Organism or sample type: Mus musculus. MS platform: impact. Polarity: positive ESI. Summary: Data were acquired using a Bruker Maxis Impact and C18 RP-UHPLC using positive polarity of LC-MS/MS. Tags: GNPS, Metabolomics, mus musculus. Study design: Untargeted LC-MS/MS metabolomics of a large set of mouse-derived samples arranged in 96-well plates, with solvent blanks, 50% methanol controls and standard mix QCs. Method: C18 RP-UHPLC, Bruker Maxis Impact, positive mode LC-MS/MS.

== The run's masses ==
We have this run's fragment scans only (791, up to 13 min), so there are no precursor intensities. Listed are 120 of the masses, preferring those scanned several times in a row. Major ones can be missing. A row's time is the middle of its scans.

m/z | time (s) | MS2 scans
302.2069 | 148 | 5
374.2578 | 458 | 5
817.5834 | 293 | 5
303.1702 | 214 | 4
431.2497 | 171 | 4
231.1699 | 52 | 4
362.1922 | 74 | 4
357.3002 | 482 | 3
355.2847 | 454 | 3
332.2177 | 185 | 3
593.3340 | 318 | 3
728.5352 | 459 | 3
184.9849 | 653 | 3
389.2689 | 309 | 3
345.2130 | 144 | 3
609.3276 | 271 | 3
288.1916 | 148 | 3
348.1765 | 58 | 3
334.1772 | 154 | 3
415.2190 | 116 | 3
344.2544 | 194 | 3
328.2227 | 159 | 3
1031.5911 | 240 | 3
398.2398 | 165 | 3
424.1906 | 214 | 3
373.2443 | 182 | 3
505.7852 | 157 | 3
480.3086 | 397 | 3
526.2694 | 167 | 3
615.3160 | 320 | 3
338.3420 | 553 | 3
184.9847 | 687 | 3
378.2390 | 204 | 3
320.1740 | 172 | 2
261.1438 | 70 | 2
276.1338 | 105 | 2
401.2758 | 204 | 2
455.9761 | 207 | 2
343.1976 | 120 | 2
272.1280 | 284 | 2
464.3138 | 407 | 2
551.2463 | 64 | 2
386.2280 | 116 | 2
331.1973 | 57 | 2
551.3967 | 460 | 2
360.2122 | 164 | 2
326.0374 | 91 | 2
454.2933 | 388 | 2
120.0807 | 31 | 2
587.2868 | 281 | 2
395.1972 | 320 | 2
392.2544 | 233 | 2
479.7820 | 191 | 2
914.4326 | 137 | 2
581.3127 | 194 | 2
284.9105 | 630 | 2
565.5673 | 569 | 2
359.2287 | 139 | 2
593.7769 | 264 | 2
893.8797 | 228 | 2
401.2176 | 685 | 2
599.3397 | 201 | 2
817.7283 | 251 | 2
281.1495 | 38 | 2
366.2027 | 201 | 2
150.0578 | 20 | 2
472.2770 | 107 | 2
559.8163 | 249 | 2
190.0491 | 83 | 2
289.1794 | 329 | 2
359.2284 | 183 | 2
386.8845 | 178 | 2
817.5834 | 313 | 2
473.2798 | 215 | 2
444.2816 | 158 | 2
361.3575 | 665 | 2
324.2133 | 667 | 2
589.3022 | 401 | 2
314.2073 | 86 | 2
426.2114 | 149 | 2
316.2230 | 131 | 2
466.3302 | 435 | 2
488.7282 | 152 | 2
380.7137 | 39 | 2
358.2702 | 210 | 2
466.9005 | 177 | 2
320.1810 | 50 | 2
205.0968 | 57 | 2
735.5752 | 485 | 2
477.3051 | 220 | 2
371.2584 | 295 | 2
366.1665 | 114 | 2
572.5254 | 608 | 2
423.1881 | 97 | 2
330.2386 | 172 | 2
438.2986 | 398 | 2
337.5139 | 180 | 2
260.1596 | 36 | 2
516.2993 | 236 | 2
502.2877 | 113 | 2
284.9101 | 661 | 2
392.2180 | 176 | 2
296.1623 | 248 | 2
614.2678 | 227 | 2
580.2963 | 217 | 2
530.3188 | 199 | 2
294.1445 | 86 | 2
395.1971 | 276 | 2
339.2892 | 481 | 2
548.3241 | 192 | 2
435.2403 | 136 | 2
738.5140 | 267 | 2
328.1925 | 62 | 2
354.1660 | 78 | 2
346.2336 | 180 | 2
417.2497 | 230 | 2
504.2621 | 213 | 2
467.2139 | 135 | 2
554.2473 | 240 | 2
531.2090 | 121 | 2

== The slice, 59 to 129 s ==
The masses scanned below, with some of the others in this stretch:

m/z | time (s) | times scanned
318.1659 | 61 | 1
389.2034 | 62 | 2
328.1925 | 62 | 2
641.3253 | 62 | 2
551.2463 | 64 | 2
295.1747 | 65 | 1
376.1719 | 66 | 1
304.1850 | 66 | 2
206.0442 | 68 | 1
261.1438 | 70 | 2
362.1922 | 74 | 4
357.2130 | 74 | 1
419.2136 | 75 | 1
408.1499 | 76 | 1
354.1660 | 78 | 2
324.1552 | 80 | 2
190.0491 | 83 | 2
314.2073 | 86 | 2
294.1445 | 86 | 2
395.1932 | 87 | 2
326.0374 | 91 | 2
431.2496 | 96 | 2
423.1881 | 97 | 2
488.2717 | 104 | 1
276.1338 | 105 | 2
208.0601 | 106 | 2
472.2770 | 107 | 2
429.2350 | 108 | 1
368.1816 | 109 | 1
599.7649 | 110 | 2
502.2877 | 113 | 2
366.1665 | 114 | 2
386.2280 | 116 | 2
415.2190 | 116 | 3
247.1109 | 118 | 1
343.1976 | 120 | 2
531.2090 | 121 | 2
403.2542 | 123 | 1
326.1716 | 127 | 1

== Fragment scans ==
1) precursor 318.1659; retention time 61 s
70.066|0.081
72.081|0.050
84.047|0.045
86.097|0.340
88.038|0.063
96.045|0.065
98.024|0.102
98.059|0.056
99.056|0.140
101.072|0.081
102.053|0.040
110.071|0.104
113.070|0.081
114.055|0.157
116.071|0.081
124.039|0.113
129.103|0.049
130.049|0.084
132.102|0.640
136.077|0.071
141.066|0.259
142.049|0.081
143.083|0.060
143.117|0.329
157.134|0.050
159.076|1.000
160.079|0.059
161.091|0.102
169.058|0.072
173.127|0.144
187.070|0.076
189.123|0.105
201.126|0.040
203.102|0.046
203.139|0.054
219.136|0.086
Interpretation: Ion C13H24N3O6+, likely [M+H]+ of C13H23N3O6; structure open.
Fragment ions:
72.081 = C4H10N+
88.038 = C3H6NO2+
96.045 = C5H6NO+
98.024 = C4H4NO2+
98.059 = C5H8NO+
110.071 = C5H8N3+
113.070 = C5H9N2O+
114.055 = C5H8NO2+
116.071 = C5H10NO2+
124.039 = C6H6NO2+
130.049 = C5H8NO3+
132.102 = C6H14NO2+
141.066 = C6H9N2O2+
142.049 = C6H8NO3+
143.117 = C7H15N2O+
157.134 = C8H17N2O+
159.076 = C6H11N2O3+
161.091 = C6H13N2O3+
187.070 = C7H11N2O4+
189.123 = C8H17N2O3+
203.102 = C8H15N2O4+
203.139 = C9H19N2O3+

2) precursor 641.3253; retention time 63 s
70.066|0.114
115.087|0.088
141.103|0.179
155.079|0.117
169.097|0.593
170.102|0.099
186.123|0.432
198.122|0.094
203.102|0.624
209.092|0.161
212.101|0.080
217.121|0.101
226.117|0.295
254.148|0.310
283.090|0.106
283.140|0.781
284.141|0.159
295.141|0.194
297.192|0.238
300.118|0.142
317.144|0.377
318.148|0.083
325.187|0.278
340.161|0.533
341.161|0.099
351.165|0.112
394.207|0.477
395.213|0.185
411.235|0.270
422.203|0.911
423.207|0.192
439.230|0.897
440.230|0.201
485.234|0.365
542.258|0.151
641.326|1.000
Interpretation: Ion C27H45N8O10+, likely [M+H]+ of C27H44N8O10; structure open.
Fragment ions:
70.066 = C4H8N+
115.087 = C5H11N2O+
169.097 = C8H13N2O2+
186.123 = C8H16N3O2+
198.122 = C7H14N6O+•
203.102 = C8H15N2O4+
209.092 = C10H13N2O3+
217.121 = C14H17O2+
226.117 = C8H14N6O2+•
283.090 = C8H11N8O4+
297.192 = C14H25N4O3+
300.118 = C12H18N3O6+
341.161 = C18H21N4O3+
485.234 = C20H33N6O8+
641.326 = C27H45N8O10+ (precursor)

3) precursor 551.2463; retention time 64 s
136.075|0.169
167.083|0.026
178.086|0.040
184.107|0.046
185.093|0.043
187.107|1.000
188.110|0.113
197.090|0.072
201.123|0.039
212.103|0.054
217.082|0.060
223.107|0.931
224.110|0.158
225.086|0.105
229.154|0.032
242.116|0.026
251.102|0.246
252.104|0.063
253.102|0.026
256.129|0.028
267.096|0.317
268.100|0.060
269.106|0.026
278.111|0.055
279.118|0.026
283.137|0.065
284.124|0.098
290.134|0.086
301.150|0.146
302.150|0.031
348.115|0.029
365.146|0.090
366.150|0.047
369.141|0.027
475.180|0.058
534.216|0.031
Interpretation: Ion C24H35N6O9+, likely [M+H]+ of C24H34N6O9; structure open. Class: Polypeptides.
Fragment ions:
136.075 = C8H10NO+
178.086 = C10H12NO2+
187.107 = C8H15N2O3+
212.103 = C9H14N3O3+
217.082 = C8H13N2O5+
223.107 = C11H15N2O3+
283.137 = C11H23O8+
284.124 = C12H18N3O5+
290.134 = C11H20N3O6+
365.146 = C16H21N4O6+
366.150 = C13H24N3O9+
475.180 = C22H27N4O8+ (loss of C2H8N2O)
Possible structures for C24H34N6O9 [M+H]+ (probability):
0.22 CC(NC(=O)C1CCCN1C(=O)C(CC(N)=O)NC(=O)C(Cc1ccc(O)cc1)NC(=O)C(N)CO)C(=O)O (in silico)
0.78 something else

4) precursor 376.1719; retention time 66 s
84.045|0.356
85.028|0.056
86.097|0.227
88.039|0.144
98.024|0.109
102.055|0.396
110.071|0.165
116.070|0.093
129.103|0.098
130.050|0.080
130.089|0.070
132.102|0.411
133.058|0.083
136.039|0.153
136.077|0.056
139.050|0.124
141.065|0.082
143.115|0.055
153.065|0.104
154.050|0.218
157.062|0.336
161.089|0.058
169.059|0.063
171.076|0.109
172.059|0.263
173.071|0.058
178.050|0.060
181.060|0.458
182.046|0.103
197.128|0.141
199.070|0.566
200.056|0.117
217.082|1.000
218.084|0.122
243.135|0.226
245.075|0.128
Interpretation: Ion C15H26N3O8+, likely [M+H]+ of C15H25N3O8; structure open. Class: Polypeptides.
Fragment ions:
85.028 = C4H5O2+
86.097 = C5H12N+
88.039 = C3H6NO2+
98.024 = C4H4NO2+
102.055 = C4H8NO2+
110.071 = C5H8N3+
116.070 = C5H10NO2+
130.050 = C5H8NO3+
132.102 = C6H14NO2+
136.039 = C7H6NO2+
139.050 = C6H7N2O2+
141.065 = C6H9N2O2+
153.065 = C7H9N2O2+
154.050 = C7H8NO3+
171.076 = C7H11N2O3+
172.059 = C7H10NO4+
173.071 = C10H9N2O+
178.050 = C9H8NO3+
181.060 = C8H9N2O3+
182.046 = C11H6N2O+•
197.128 = C10H17N2O2+
199.070 = C8H11N2O4+
217.082 = C8H13N2O5+
Possible structures for C15H25N3O8 [M+H]+ (probability):
0.10 Asp-Glu-Leu, CC(C)CC(NC(=O)C(CCC(=O)O)NC(=O)C(N)CC(=O)O)C(=O)O
0.07 Asp-Glu-Ile, CCC(C)C(NC(=O)C(CCC(=O)O)NC(=O)C(N)CC(=O)O)C(=O)O
0.04 Glu-Asp-Ile, CCC(C)C(NC(=O)C(CC(=O)O)NC(=O)C(N)CCC(=O)O)C(=O)O
0.79 something else

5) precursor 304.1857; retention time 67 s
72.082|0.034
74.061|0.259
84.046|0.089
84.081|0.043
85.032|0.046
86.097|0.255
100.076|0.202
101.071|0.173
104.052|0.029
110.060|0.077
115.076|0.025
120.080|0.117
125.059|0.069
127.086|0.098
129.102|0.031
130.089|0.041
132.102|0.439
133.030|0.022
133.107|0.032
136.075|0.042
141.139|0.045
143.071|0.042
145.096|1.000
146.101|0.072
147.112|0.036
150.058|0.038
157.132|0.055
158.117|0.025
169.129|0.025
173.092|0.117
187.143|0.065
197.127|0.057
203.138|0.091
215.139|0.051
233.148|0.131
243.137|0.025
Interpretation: Ion C13H26N3O5+, likely [M+H]+ of C13H25N3O5; structure open.
Fragment ions:
84.081 = C5H10N+
86.097 = C5H12N+
100.076 = C5H10NO+
101.071 = C4H9N2O+
110.060 = C6H8NO+
125.059 = C7H9O2+
127.086 = C6H11N2O+
132.102 = C6H14NO2+
136.075 = C8H10NO+
141.139 = C8H17N2+
143.071 = C7H11O3+
145.096 = C6H13N2O2+
173.092 = C7H13N2O3+
203.138 = C9H19N2O3+
215.139 = C10H19N2O3+ (loss of C3H7NO2)
233.148 = C10H21N2O4+ (loss of C3H5NO)
Possible structures for C13H25N3O5 [M+H]+ (probability):
0.10 Thr-Ala-Leu, CC(C)CC(NC(=O)C(C)NC(=O)C(N)C(C)O)C(=O)O
0.10 Thr-Ala-Ile, CCC(C)C(NC(=O)C(C)NC(=O)C(N)C(C)O)C(=O)O
0.80 something else

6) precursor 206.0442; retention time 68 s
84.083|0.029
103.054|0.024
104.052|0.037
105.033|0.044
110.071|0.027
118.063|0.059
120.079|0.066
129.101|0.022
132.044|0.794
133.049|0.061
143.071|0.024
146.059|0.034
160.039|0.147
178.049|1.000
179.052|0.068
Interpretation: C10H7NO4, seen as [M+H]+. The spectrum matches xanthurenic acid, O=C(O)c1cc(=O)c2cccc(O)c2[nH]1 (MSI level 2). (Quinolines and derivatives).
Fragment ions:
132.044 = C8H6NO+ (loss of C2H2O3)
160.039 = C9H6NO2+ (loss of CH2O2)
178.049 = C9H8NO3+ (loss of CO)

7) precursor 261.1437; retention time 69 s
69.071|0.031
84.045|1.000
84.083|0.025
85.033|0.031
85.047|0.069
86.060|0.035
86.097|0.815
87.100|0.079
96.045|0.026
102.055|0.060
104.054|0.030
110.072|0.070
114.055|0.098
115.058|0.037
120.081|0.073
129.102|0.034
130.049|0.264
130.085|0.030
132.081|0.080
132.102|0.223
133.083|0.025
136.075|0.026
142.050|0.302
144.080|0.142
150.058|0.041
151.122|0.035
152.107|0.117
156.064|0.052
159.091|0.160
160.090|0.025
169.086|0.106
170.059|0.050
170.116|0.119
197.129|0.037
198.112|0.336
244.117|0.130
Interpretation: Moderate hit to gamma-Glutamylleucine, C(=O)(O)C(N)CCC(=O)NC(CC(C)C)C(=O)O; C11H20N2O5 as [M+H]+. The formula is firmer than the structure. (Carboxylic acids and derivatives).
Fragment ions:
84.045 = C4H6NO+
86.097 = C5H12N+
114.055 = C5H8NO2+
130.049 = C5H8NO3+
132.102 = C6H14NO2+
142.050 = C6H8NO3+
152.107 = C9H14NO+
198.112 = C10H16NO3+ (loss of CH5NO2)

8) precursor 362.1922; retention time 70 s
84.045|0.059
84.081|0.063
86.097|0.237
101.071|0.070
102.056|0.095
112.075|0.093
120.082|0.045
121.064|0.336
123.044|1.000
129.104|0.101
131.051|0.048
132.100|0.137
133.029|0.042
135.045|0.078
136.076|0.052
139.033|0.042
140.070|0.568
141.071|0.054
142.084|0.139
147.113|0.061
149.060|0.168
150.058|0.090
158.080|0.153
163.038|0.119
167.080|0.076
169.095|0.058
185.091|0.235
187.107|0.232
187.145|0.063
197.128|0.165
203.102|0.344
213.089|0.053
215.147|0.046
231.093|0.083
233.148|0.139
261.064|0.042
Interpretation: Ion C15H28N3O7+, likely [M+H]+ of C15H27N3O7; structure open.
Fragment ions:
84.045 = C4H6NO+
84.081 = C5H10N+
101.071 = C4H9N2O+
112.075 = C6H10NO+
121.064 = C8H9O+
123.044 = C7H7O2+
133.029 = C8H5O2+
136.076 = C8H10NO+
140.070 = C7H10NO2+
147.113 = C6H15N2O2+
149.060 = C9H9O2+
158.080 = C7H12NO3+
163.038 = C9H7O3+
167.080 = C8H11N2O2+
185.091 = C8H13N2O3+
187.107 = C8H15N2O3+
197.128 = C10H17N2O2+
203.102 = C8H15N2O4+

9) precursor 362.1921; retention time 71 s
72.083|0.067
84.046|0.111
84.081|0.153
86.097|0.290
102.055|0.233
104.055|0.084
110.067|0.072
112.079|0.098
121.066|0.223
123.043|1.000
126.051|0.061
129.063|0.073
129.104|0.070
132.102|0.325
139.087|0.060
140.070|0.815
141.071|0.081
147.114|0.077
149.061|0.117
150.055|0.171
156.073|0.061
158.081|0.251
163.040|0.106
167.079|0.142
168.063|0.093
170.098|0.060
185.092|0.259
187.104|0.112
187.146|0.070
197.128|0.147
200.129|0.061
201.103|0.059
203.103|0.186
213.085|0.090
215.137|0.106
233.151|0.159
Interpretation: Ion C15H28N3O7+, likely [M+H]+ of C15H27N3O7; structure open.
Fragment ions:
84.081 = C5H10N+
102.055 = C4H8NO2+
123.043 = C7H7O2+
132.102 = C6H14NO2+
140.070 = C7H10NO2+
150.055 = C8H8NO2+
158.081 = C7H12NO3+
185.092 = C8H13N2O3+
197.128 = C10H17N2O2+
201.103 = C12H13N2O+
203.103 = C8H15N2O4+
233.151 = C13H19N3O+•

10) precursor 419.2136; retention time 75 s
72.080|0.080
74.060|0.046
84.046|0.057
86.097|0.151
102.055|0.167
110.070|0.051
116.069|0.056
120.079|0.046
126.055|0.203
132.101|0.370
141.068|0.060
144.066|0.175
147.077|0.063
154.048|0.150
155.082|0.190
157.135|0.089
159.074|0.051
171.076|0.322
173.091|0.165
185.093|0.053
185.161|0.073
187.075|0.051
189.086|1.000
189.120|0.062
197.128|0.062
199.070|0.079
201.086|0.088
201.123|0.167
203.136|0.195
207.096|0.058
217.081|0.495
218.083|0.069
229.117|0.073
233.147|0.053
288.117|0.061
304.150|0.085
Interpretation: Ion C17H31N4O8+, likely [M+H]+ of C17H30N4O8; structure open.
Fragment ions:
72.080 = C4H10N+
74.060 = C3H8NO+
86.097 = C5H12N+
102.055 = C4H8NO2+
110.070 = C5H8N3+
126.055 = C6H8NO2+
132.101 = C6H14NO2+
144.066 = C6H10NO3+
147.077 = C5H11N2O3+
154.048 = C5H6N4O2+•
155.082 = C7H11N2O2+
171.076 = C7H11N2O3+
173.091 = C7H13N2O3+
187.075 = C12H11O2+
189.086 = C7H13N2O4+
197.128 = C10H17N2O2+
201.086 = C8H13N2O4+
201.123 = C9H17N2O3+
217.081 = C8H13N2O5+
229.117 = C10H17N2O4+
304.150 = C12H22N3O6+

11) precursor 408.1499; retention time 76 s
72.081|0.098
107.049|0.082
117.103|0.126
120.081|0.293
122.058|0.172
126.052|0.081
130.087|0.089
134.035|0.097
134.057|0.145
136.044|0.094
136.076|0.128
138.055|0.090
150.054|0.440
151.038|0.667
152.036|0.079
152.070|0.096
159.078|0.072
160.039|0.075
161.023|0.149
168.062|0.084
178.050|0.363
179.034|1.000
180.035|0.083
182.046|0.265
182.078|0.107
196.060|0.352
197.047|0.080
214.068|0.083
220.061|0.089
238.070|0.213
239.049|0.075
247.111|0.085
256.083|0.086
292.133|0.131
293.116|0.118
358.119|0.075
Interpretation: Ion C16H26NO11+, likely [M+H]+ of C16H25NO11; structure open.
Fragment ions:
72.081 = C4H10N+
107.049 = C7H7O+
130.087 = C6H12NO2+
136.076 = C8H10NO+
138.055 = C7H8NO2+
150.054 = C8H8NO2+
151.038 = C8H7O3+
152.070 = C8H10NO2+
160.039 = C9H6NO2+
161.023 = C9H5O3+
178.050 = C9H8NO3+
179.034 = C9H7O4+
196.060 = C9H10NO4+
220.061 = C11H10NO4+
Possible structures for C16H25NO11 [M+H]+ (probability):
0.07 COC1(C(=O)O)CC(O)C(NC(C)=O)C(C(OC(C)=O)C(O)COC(C)=O)O1 (in silico)
0.03 COC1(C(=O)O)CC(OC(C)=O)C(NC(C)=O)C(C(O)C(O)COC(C)=O)O1
0.90 something else

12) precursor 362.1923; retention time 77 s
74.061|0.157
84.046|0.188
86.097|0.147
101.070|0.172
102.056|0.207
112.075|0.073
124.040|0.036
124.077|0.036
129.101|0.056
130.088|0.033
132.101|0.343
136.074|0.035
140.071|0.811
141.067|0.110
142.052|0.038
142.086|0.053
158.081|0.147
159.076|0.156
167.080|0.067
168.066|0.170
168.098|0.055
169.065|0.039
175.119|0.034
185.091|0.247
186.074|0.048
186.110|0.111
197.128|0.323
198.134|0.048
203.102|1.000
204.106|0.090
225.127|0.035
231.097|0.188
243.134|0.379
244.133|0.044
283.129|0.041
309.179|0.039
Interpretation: Ion C15H28N3O7+, likely [M+H]+ of C15H27N3O7; structure open.
Fragment ions:
86.097 = C5H12N+
101.070 = C4H9N2O+
112.075 = C6H10NO+
132.101 = C6H14NO2+
140.071 = C7H10NO2+
142.086 = C7H12NO2+
158.081 = C7H12NO3+
159.076 = C6H11N2O3+
167.080 = C8H11N2O2+
168.066 = C8H10NO3+
168.098 = C4H14N3O4+
185.091 = C8H13N2O3+
197.128 = C10H17N2O2+
203.102 = C8H15N2O4+
231.097 = C9H15N2O5+
243.134 = C11H19N2O4+
283.129 = C13H19N2O5+
Possible structures for C15H27N3O7 [M+H]+ (probability):
0.16 Thr-Glu-Leu, CC(C)CC(NC(=O)C(CCC(=O)O)NC(=O)C(N)C(C)O)C(=O)O
0.14 Thr-Glu-Ile, CCC(C)C(NC(=O)C(CCC(=O)O)NC(=O)C(N)C(C)O)C(=O)O
0.70 something else

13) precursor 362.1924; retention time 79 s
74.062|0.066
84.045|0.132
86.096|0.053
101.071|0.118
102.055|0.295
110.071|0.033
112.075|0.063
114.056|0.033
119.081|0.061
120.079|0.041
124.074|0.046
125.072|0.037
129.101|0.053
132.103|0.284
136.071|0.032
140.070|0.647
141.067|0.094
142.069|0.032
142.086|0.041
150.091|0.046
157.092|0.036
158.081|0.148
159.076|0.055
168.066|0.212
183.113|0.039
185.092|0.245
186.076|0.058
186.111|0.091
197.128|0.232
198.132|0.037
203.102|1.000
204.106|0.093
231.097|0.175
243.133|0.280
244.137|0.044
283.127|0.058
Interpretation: Ion C15H28N3O7+, likely [M+H]+ of C15H27N3O7; structure open.
Fragment ions:
86.096 = C5H12N+
101.071 = C4H9N2O+
102.055 = C4H8NO2+
112.075 = C6H10NO+
119.081 = C4H11N2O2+
129.101 = C6H13N2O+
132.103 = C6H14NO2+
140.070 = C7H10NO2+
142.086 = C7H12NO2+
150.091 = C9H12NO+
158.081 = C7H12NO3+
159.076 = C6H11N2O3+
168.066 = C8H10NO3+
185.092 = C8H13N2O3+
186.076 = C8H12NO4+
186.111 = C9H16NO3+
197.128 = C10H17N2O2+
203.102 = C8H15N2O4+
231.097 = C9H15N2O5+
243.133 = C11H19N2O4+
Possible structures for C15H27N3O7 [M+H]+ (probability):
0.16 Thr-Glu-Leu, CC(C)CC(NC(=O)C(CCC(=O)O)NC(=O)C(N)C(C)O)C(=O)O
0.14 Thr-Glu-Ile, CCC(C)C(NC(=O)C(CCC(=O)O)NC(=O)C(N)C(C)O)C(=O)O
0.70 something else

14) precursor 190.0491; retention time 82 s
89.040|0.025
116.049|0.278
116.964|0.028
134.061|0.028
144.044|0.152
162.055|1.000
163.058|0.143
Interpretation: Level 2: Kynurenic acid | C10H7NO3 | [M+H]+ | O=C(O)c1cc(=O)c2ccccc2[nH]1. Belongs to Quinolines and derivatives.
Fragment ions:
116.049 = C8H6N+ (loss of C2H2O3)
144.044 = C9H6NO+ (loss of CH2O2)
162.055 = C9H8NO2+ (loss of CO)

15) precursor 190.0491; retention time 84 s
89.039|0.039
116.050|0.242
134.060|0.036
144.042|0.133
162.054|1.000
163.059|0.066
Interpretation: C10H7NO3, seen as [M+H]+. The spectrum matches Kynurenic acid, O=C(O)c1cc(=O)c2ccccc2[nH]1 (MSI level 2). Class: Organoheterocyclic compounds / Quinolines and derivatives.
Fragment ions:
89.039 = C7H5+
116.050 = C8H6N+ (loss of C2H2O3)
134.060 = C8H8NO+ (loss of C2O2)
162.054 = C9H8NO2+ (loss of CO)

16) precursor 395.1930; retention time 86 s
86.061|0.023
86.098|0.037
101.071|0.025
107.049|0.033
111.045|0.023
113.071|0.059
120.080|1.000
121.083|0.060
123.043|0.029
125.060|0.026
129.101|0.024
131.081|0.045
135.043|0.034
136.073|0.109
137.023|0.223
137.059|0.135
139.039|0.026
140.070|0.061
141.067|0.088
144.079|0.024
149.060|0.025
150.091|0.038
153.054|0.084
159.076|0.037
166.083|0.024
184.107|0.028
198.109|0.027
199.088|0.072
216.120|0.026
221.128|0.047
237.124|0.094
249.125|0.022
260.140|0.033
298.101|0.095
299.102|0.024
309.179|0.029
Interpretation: Ion C18H27N4O6+, likely [M+H]+ of C18H26N4O6; structure open. Class: Polypeptides.
Fragment ions:
113.071 = C5H9N2O+
131.081 = C5H11N2O2+
137.023 = C7H5O3+
137.059 = C8H9O2+
140.070 = C7H10NO2+
153.054 = C8H9O3+
221.128 = C12H17N2O2+
Possible structures for C18H26N4O6 [M+H]+ (probability):
0.20 CC(NC(=O)C(Cc1ccccc1)NC(=O)C(NC(=O)CN)C(C)O)C(=O)O (in silico)
0.80 something else

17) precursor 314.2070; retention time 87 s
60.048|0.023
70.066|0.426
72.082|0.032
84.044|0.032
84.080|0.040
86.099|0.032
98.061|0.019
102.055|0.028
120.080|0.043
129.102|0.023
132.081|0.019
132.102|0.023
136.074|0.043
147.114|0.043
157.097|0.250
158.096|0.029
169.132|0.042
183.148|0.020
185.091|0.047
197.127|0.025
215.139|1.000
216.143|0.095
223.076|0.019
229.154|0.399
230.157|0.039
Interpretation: Ion C15H28N3O4+, likely [M+H]+ of C15H27N3O4; structure open.
Fragment ions:
70.066 = C4H8N+
157.097 = C7H13N2O2+
185.091 = C8H13N2O3+
215.139 = C10H19N2O3+ (loss of C5H9NO)
229.154 = C11H21N2O3+ (loss of C4H7NO)
Possible structures for C15H27N3O4 [M+H]+ (probability):
0.22 Val-Pro-Val, CC(C)C(N)C(=O)N1CCCC1C(=O)NC(C(=O)O)C(C)C
0.06 Pro-Val-Val, CC(C)C(NC(=O)C(NC(=O)C1CCCN1)C(C)C)C(=O)O
0.72 something else

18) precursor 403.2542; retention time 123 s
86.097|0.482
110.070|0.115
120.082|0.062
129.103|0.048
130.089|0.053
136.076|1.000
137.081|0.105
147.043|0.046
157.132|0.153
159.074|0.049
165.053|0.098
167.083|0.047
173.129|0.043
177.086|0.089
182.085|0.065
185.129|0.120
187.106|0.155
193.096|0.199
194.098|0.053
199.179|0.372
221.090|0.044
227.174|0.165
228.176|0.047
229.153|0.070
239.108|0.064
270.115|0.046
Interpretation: By mass alone: 136.076 C8H10NO+, 110.070 C5H8N3+, 86.097 C5H12N+. Commonly read as 136.076 (tyrosine immonium), 86.097 (leucine or isoleucine immonium), though other structures fit.

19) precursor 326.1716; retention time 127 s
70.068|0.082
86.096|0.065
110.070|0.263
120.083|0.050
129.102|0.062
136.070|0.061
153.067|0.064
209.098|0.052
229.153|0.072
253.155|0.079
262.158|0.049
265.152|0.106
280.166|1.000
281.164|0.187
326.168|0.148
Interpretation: Precursor loses CH2O2 to 280.166. By mass alone: 129.102 C6H13N2O+, 86.096 C5H12N+.

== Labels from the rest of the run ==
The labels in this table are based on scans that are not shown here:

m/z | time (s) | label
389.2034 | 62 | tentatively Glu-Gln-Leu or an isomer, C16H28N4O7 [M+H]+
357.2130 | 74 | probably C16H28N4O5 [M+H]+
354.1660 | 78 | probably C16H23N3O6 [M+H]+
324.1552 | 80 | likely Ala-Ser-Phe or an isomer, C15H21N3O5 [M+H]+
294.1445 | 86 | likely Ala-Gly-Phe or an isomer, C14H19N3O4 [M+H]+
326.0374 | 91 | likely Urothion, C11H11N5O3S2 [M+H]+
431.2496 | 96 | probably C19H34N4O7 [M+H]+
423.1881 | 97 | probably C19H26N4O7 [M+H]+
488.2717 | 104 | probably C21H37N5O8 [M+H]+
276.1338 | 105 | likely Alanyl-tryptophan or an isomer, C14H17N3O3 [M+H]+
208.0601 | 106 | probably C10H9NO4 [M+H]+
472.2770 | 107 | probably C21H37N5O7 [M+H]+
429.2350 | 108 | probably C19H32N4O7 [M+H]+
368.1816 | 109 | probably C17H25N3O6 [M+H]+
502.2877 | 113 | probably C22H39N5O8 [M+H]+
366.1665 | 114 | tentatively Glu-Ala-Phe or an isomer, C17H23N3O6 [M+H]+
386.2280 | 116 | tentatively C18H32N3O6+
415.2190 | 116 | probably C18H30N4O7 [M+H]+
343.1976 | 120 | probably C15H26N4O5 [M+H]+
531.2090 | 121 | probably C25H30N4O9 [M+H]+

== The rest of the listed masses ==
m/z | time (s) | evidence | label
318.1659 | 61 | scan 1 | probably C13H23N3O6 [M+H]+
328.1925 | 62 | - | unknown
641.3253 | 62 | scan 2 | probably C27H44N8O10 [M+H]+
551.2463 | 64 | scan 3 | probably C24H34N6O9 [M+H]+
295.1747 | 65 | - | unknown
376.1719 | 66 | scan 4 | probably C15H25N3O8 [M+H]+
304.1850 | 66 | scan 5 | probably C13H25N3O5 [M+H]+
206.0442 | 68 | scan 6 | putatively xanthurenic acid, C10H7NO4 [M+H]+
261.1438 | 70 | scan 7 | tentatively gamma-Glutamylleucine or an isomer, C11H20N2O5 [M+H]+
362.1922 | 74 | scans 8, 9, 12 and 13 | probably C15H27N3O7 [M+H]+
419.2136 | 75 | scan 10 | probably C17H30N4O8 [M+H]+
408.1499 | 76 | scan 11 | probably C16H25NO11 [M+H]+
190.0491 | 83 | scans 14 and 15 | putatively Kynurenic acid, C10H7NO3 [M+H]+
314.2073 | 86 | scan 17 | probably C15H27N3O4 [M+H]+
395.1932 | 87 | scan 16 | probably C18H26N4O6 [M+H]+
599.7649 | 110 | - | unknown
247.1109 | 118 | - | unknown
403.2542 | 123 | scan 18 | unknown
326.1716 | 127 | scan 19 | unknown